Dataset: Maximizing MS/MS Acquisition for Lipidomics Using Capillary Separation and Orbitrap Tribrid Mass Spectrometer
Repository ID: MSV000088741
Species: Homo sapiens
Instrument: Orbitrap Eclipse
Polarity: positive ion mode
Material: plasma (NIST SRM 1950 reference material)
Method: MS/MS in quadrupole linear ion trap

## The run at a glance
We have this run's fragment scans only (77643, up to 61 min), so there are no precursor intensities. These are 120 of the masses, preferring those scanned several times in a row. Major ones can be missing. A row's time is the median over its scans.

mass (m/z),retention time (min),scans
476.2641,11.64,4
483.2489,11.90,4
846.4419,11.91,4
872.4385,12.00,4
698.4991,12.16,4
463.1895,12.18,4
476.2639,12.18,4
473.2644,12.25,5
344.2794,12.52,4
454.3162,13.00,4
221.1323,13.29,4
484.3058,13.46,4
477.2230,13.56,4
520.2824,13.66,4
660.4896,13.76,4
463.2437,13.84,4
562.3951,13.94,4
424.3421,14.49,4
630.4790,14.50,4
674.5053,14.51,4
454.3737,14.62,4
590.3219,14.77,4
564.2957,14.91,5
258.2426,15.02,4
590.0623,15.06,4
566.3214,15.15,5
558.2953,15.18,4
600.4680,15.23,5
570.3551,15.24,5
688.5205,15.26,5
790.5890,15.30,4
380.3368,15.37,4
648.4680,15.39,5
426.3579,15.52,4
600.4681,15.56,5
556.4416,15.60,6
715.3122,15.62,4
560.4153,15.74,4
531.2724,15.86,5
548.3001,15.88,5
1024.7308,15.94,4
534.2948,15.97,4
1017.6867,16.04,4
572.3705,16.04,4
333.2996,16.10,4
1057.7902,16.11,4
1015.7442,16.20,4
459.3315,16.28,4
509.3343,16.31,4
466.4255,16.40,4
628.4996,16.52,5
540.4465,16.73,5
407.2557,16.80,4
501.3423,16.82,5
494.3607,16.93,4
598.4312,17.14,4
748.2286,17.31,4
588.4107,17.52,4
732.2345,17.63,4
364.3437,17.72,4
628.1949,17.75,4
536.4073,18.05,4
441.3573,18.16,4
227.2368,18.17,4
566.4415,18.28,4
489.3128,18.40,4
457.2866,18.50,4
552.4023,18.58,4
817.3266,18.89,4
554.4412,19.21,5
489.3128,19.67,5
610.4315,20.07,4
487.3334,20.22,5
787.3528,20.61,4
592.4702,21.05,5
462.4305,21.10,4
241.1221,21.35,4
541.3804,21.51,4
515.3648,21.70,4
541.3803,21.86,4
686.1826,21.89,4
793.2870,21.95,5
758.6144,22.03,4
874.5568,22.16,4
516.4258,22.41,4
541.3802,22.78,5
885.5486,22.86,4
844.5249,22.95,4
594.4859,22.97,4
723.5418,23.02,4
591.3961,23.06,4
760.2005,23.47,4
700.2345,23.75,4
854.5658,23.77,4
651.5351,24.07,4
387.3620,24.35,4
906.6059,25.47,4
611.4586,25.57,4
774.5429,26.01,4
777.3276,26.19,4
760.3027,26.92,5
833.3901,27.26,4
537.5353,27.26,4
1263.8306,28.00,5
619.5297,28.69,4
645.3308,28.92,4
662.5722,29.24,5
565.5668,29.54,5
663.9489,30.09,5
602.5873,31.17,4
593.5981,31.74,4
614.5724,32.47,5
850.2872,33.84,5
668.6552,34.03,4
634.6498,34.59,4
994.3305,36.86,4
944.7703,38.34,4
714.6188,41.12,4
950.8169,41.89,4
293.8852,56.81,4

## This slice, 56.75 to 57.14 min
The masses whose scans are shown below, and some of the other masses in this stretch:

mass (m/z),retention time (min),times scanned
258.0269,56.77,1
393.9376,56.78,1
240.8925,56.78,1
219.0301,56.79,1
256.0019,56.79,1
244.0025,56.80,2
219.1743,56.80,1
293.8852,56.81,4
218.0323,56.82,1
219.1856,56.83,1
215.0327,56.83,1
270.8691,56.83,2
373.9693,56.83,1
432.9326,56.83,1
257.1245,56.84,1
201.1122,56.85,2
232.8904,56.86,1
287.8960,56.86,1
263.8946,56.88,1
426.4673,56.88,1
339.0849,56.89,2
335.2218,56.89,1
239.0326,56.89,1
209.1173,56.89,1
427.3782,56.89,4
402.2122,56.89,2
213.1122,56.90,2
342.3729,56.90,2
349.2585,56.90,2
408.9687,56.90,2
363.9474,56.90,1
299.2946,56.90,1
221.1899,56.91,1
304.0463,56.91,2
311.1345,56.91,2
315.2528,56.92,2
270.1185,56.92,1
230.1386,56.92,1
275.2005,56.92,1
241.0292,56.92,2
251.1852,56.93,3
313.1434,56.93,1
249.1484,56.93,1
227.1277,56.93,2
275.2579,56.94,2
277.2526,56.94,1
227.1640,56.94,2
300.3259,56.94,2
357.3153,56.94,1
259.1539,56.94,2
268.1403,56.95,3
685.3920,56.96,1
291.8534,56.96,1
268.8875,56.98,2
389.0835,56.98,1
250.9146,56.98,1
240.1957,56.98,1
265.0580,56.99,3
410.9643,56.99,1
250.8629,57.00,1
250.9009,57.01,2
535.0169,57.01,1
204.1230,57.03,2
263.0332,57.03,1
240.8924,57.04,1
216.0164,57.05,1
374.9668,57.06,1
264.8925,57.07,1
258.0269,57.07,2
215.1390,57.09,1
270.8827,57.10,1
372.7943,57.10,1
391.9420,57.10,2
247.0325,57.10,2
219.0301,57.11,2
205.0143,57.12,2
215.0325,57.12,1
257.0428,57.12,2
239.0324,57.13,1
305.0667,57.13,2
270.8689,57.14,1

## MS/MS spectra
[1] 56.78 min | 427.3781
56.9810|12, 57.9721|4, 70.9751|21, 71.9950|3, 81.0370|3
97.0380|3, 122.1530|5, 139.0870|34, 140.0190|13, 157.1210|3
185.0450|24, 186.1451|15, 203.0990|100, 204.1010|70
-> The ion is C26H51O4+. A better scan would help confirm this. Some main peaks are unassigned, so the spectrum may be mixed.

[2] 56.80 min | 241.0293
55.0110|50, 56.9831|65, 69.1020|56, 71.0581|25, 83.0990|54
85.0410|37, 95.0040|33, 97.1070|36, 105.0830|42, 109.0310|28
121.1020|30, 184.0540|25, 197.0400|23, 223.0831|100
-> Neutral losses: CO2 to 197.0400. Formula: undetermined. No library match.

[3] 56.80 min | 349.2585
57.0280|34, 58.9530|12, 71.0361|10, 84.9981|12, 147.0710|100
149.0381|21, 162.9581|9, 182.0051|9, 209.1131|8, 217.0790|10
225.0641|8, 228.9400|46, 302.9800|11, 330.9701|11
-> Best ion formula, uncertain: C18H37O6+. A better scan would help confirm this. Some main peaks are unassigned, so the spectrum may be mixed.

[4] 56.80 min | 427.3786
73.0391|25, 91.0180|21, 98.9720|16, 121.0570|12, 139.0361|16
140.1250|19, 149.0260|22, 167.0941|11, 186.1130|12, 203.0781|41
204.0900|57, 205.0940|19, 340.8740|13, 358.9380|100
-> Best ion formula, uncertain: C26H51O4+. A better scan would help confirm this. Some main peaks are unassigned, so the spectrum may be mixed.

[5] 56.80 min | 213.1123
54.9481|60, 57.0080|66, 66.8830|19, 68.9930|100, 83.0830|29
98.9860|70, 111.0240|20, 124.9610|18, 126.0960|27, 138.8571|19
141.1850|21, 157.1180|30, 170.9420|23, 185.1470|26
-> Formula: undetermined. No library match.

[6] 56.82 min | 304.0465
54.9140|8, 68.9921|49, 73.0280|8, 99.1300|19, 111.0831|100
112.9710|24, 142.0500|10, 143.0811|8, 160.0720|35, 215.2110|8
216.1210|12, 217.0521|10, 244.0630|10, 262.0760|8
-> Formula: undetermined. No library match.

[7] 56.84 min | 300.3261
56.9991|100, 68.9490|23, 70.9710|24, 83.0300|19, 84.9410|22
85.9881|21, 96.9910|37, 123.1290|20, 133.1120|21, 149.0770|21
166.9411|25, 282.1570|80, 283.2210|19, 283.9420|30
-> Best ion formula, uncertain: C19H42NO+.

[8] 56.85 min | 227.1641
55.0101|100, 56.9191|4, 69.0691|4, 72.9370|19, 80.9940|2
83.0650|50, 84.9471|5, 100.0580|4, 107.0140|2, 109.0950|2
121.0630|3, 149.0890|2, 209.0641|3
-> The ion is C13H23O3+. A better scan would help confirm this. Some main peaks are unassigned, so the spectrum may be mixed.

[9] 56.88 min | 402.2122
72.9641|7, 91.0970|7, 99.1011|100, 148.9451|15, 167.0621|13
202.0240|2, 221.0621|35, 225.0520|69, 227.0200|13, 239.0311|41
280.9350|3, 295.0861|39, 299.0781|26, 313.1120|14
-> Reads as siloxane background ion. A better scan would help confirm this. (p = 0.93)

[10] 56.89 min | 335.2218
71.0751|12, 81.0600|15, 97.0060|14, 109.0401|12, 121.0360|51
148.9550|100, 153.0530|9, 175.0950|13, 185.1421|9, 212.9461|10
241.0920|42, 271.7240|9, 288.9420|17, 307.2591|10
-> Best ion formula, uncertain: C20H31O4+.

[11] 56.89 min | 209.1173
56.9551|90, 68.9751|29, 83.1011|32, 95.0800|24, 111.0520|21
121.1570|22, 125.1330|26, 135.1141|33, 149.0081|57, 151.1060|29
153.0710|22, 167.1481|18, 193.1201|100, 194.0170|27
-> Best ion formula, uncertain: C12H17O3+. Another ion of the same compound would help confirm this.

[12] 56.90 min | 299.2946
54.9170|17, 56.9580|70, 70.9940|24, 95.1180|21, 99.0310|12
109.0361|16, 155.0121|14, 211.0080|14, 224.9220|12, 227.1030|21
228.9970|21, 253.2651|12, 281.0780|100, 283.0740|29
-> Best ion formula, uncertain: C19H39O2+.

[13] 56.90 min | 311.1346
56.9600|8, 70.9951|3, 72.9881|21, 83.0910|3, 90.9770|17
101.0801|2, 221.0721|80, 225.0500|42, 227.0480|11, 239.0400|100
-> Reads as siloxane background ion. A better scan would help confirm this. (p = 0.93)

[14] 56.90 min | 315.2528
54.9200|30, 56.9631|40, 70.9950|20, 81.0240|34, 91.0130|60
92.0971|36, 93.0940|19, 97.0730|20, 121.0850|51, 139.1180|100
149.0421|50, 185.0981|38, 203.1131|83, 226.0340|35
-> Formula: undetermined. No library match.

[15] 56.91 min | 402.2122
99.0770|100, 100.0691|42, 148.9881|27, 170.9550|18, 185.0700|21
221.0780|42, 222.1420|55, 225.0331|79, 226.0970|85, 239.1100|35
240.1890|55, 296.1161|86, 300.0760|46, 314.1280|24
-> Reads as siloxane background ion. A better scan would help confirm this. (p = 0.93)

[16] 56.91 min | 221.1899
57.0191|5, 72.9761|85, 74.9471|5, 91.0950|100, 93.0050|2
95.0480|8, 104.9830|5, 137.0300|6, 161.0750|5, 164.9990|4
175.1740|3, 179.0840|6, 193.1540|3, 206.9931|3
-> Best ion formula, uncertain: C15H25O+. A better scan would help confirm this. Some main peaks are unassigned, so the spectrum may be mixed.

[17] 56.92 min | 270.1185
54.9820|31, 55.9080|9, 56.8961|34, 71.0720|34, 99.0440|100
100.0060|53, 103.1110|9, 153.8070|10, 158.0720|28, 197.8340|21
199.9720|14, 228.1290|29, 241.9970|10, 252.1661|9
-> Formula: undetermined. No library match.

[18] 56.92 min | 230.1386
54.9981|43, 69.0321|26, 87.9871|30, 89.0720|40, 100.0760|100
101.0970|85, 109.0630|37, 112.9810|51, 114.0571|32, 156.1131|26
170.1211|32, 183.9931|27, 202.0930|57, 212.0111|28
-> Best ion formula, uncertain: C11H20NO4+.

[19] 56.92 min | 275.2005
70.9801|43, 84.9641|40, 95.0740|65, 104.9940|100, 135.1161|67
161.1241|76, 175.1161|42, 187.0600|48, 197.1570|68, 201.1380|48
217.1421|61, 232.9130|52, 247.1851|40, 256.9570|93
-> Best ion formula, uncertain: C18H27O2+. Some main peaks are unassigned, so the spectrum may be mixed.

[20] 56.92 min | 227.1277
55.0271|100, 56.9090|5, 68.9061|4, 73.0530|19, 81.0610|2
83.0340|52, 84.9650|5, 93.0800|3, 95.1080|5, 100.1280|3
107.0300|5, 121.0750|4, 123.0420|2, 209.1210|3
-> The ion is C12H19O4+. A better scan would help confirm this. Some main peaks are unassigned, so the spectrum may be mixed.

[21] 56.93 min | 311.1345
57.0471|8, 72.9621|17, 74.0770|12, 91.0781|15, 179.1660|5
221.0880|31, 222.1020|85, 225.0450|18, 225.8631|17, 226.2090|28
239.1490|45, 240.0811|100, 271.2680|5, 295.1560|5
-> Reads as siloxane background ion. A better scan would help confirm this. (p = 0.93)

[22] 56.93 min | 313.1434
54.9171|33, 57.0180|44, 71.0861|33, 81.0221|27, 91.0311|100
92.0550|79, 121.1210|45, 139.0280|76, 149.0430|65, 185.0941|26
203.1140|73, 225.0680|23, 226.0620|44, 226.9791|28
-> Best ion formula, uncertain: C19H21O4+. A better scan would help confirm this. Some main peaks are unassigned, so the spectrum may be mixed.

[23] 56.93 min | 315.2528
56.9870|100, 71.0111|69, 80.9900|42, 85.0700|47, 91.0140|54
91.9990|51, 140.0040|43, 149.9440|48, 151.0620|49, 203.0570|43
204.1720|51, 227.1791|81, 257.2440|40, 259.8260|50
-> Best ion formula, uncertain: C18H35O4+. Some main peaks are unassigned, so the spectrum may be mixed.

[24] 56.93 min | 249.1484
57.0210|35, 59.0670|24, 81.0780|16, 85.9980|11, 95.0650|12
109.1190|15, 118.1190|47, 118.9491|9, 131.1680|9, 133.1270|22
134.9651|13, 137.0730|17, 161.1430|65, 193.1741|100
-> Best ion formula, uncertain: C15H21O3+. Some main peaks are unassigned, so the spectrum may be mixed.

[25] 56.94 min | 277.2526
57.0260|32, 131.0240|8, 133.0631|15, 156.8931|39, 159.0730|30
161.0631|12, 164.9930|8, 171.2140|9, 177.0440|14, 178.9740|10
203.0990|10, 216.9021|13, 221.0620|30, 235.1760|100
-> Best ion formula, uncertain: C19H33O+. Some main peaks are unassigned, so the spectrum may be mixed.

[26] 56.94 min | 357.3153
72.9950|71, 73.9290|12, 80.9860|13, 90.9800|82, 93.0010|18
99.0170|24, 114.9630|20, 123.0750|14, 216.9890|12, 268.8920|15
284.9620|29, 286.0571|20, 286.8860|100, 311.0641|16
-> Formula: undetermined. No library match.

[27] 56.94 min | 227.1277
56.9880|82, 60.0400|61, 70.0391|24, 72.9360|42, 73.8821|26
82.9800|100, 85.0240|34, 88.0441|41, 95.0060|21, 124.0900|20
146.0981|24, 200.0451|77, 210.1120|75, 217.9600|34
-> Best ion formula, uncertain: C12H19O4+. Some main peaks are unassigned, so the spectrum may be mixed.

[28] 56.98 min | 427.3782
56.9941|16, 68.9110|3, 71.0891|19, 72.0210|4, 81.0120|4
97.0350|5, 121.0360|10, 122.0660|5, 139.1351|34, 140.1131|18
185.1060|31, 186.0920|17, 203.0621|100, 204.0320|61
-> The ion is C26H51O4+. A better scan would help confirm this. Some main peaks are unassigned, so the spectrum may be mixed.

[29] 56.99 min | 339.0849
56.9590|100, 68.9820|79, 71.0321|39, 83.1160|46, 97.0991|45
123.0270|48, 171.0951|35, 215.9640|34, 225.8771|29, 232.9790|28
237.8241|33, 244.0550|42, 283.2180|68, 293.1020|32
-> Formula: undetermined. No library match.

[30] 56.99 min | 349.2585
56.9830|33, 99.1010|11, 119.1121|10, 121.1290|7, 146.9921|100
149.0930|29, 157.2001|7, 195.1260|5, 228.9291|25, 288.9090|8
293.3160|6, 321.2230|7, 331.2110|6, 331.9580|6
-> Best ion formula, uncertain: C18H37O6+.

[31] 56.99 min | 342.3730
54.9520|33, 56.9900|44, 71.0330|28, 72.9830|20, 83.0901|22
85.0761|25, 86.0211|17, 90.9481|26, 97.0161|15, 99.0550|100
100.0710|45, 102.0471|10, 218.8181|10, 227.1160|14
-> Formula: undetermined. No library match.

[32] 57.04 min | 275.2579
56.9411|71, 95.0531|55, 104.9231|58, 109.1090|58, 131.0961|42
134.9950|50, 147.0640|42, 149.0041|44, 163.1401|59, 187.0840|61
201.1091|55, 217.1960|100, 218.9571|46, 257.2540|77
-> Formula: undetermined. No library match.

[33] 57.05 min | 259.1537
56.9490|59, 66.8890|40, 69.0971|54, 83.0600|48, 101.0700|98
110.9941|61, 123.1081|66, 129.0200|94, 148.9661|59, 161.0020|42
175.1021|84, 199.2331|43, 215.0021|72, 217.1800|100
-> Formula: undetermined. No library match.

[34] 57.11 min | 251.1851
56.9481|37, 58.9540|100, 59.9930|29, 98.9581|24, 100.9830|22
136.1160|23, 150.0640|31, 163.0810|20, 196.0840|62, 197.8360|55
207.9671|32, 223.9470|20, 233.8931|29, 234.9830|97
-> Formula: undetermined. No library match.

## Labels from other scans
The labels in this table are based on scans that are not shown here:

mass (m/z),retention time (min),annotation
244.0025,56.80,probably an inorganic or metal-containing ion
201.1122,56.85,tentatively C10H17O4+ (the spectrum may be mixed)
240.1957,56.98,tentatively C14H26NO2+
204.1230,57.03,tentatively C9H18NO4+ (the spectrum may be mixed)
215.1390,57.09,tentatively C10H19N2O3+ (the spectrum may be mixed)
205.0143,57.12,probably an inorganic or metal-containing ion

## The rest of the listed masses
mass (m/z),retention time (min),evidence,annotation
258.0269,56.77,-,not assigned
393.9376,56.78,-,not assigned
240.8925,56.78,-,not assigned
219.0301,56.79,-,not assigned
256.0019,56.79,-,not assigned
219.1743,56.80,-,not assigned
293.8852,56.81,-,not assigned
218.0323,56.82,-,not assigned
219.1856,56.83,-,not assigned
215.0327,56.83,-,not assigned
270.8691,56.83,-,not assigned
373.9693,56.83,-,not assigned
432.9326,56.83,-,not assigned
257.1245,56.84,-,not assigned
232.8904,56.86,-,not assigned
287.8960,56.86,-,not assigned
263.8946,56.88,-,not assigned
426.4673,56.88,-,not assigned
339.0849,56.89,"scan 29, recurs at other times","not assigned (perhaps background, or a peak's tail)"
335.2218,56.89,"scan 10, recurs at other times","tentatively C20H31O4+ (perhaps background, or a peak's tail)"
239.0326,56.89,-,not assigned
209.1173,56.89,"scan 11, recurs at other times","tentatively C12H17O3+ (perhaps background, or a peak's tail)"
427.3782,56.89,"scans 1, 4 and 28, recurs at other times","probably C26H51O4+ (the spectrum may be mixed) (perhaps background, or a peak's tail)"
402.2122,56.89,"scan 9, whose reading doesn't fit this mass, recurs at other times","not assigned (perhaps background, or a peak's tail)"
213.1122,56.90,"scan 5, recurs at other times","not assigned (perhaps background, or a peak's tail)"
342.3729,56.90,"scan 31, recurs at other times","not assigned (perhaps background, or a peak's tail)"
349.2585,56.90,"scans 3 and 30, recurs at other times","tentatively C18H37O6+ (the spectrum may be mixed) (perhaps background, or a peak's tail)"
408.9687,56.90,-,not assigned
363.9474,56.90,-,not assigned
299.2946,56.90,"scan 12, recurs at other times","tentatively C19H39O2+ (perhaps background, or a peak's tail)"
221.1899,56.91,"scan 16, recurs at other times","tentatively C15H25O+ (the spectrum may be mixed) (perhaps background, or a peak's tail)"
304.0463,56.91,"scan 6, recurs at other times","not assigned (perhaps background, or a peak's tail)"
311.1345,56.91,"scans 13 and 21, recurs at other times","probably a siloxane background ion (perhaps background, or a peak's tail)"
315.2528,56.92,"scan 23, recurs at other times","tentatively C18H35O4+ (the spectrum may be mixed) (perhaps background, or a peak's tail)"
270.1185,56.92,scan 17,not assigned
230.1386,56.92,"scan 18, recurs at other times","tentatively C11H20NO4+ (perhaps background, or a peak's tail)"
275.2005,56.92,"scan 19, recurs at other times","tentatively C18H27O2+ (the spectrum may be mixed) (perhaps background, or a peak's tail)"
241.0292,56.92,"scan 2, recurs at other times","not assigned (perhaps background, or a peak's tail)"
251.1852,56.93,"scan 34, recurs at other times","not assigned (perhaps background, or a peak's tail)"
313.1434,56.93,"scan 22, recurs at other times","tentatively C19H21O4+ (the spectrum may be mixed) (perhaps background, or a peak's tail)"
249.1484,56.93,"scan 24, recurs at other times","tentatively C15H21O3+ (the spectrum may be mixed) (perhaps background, or a peak's tail)"
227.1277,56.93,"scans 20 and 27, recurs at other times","probably C12H19O4+ (the spectrum may be mixed) (perhaps background, or a peak's tail)"
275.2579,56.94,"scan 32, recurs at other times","not assigned (perhaps background, or a peak's tail)"
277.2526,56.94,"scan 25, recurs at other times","tentatively C19H33O+ (the spectrum may be mixed) (perhaps background, or a peak's tail)"
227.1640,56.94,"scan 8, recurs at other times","probably C13H23O3+ (the spectrum may be mixed) (perhaps background, or a peak's tail)"
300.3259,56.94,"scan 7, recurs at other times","tentatively C19H42NO+ (perhaps background, or a peak's tail)"
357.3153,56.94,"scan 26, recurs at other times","not assigned (perhaps background, or a peak's tail)"
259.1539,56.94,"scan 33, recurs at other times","not assigned (perhaps background, or a peak's tail)"
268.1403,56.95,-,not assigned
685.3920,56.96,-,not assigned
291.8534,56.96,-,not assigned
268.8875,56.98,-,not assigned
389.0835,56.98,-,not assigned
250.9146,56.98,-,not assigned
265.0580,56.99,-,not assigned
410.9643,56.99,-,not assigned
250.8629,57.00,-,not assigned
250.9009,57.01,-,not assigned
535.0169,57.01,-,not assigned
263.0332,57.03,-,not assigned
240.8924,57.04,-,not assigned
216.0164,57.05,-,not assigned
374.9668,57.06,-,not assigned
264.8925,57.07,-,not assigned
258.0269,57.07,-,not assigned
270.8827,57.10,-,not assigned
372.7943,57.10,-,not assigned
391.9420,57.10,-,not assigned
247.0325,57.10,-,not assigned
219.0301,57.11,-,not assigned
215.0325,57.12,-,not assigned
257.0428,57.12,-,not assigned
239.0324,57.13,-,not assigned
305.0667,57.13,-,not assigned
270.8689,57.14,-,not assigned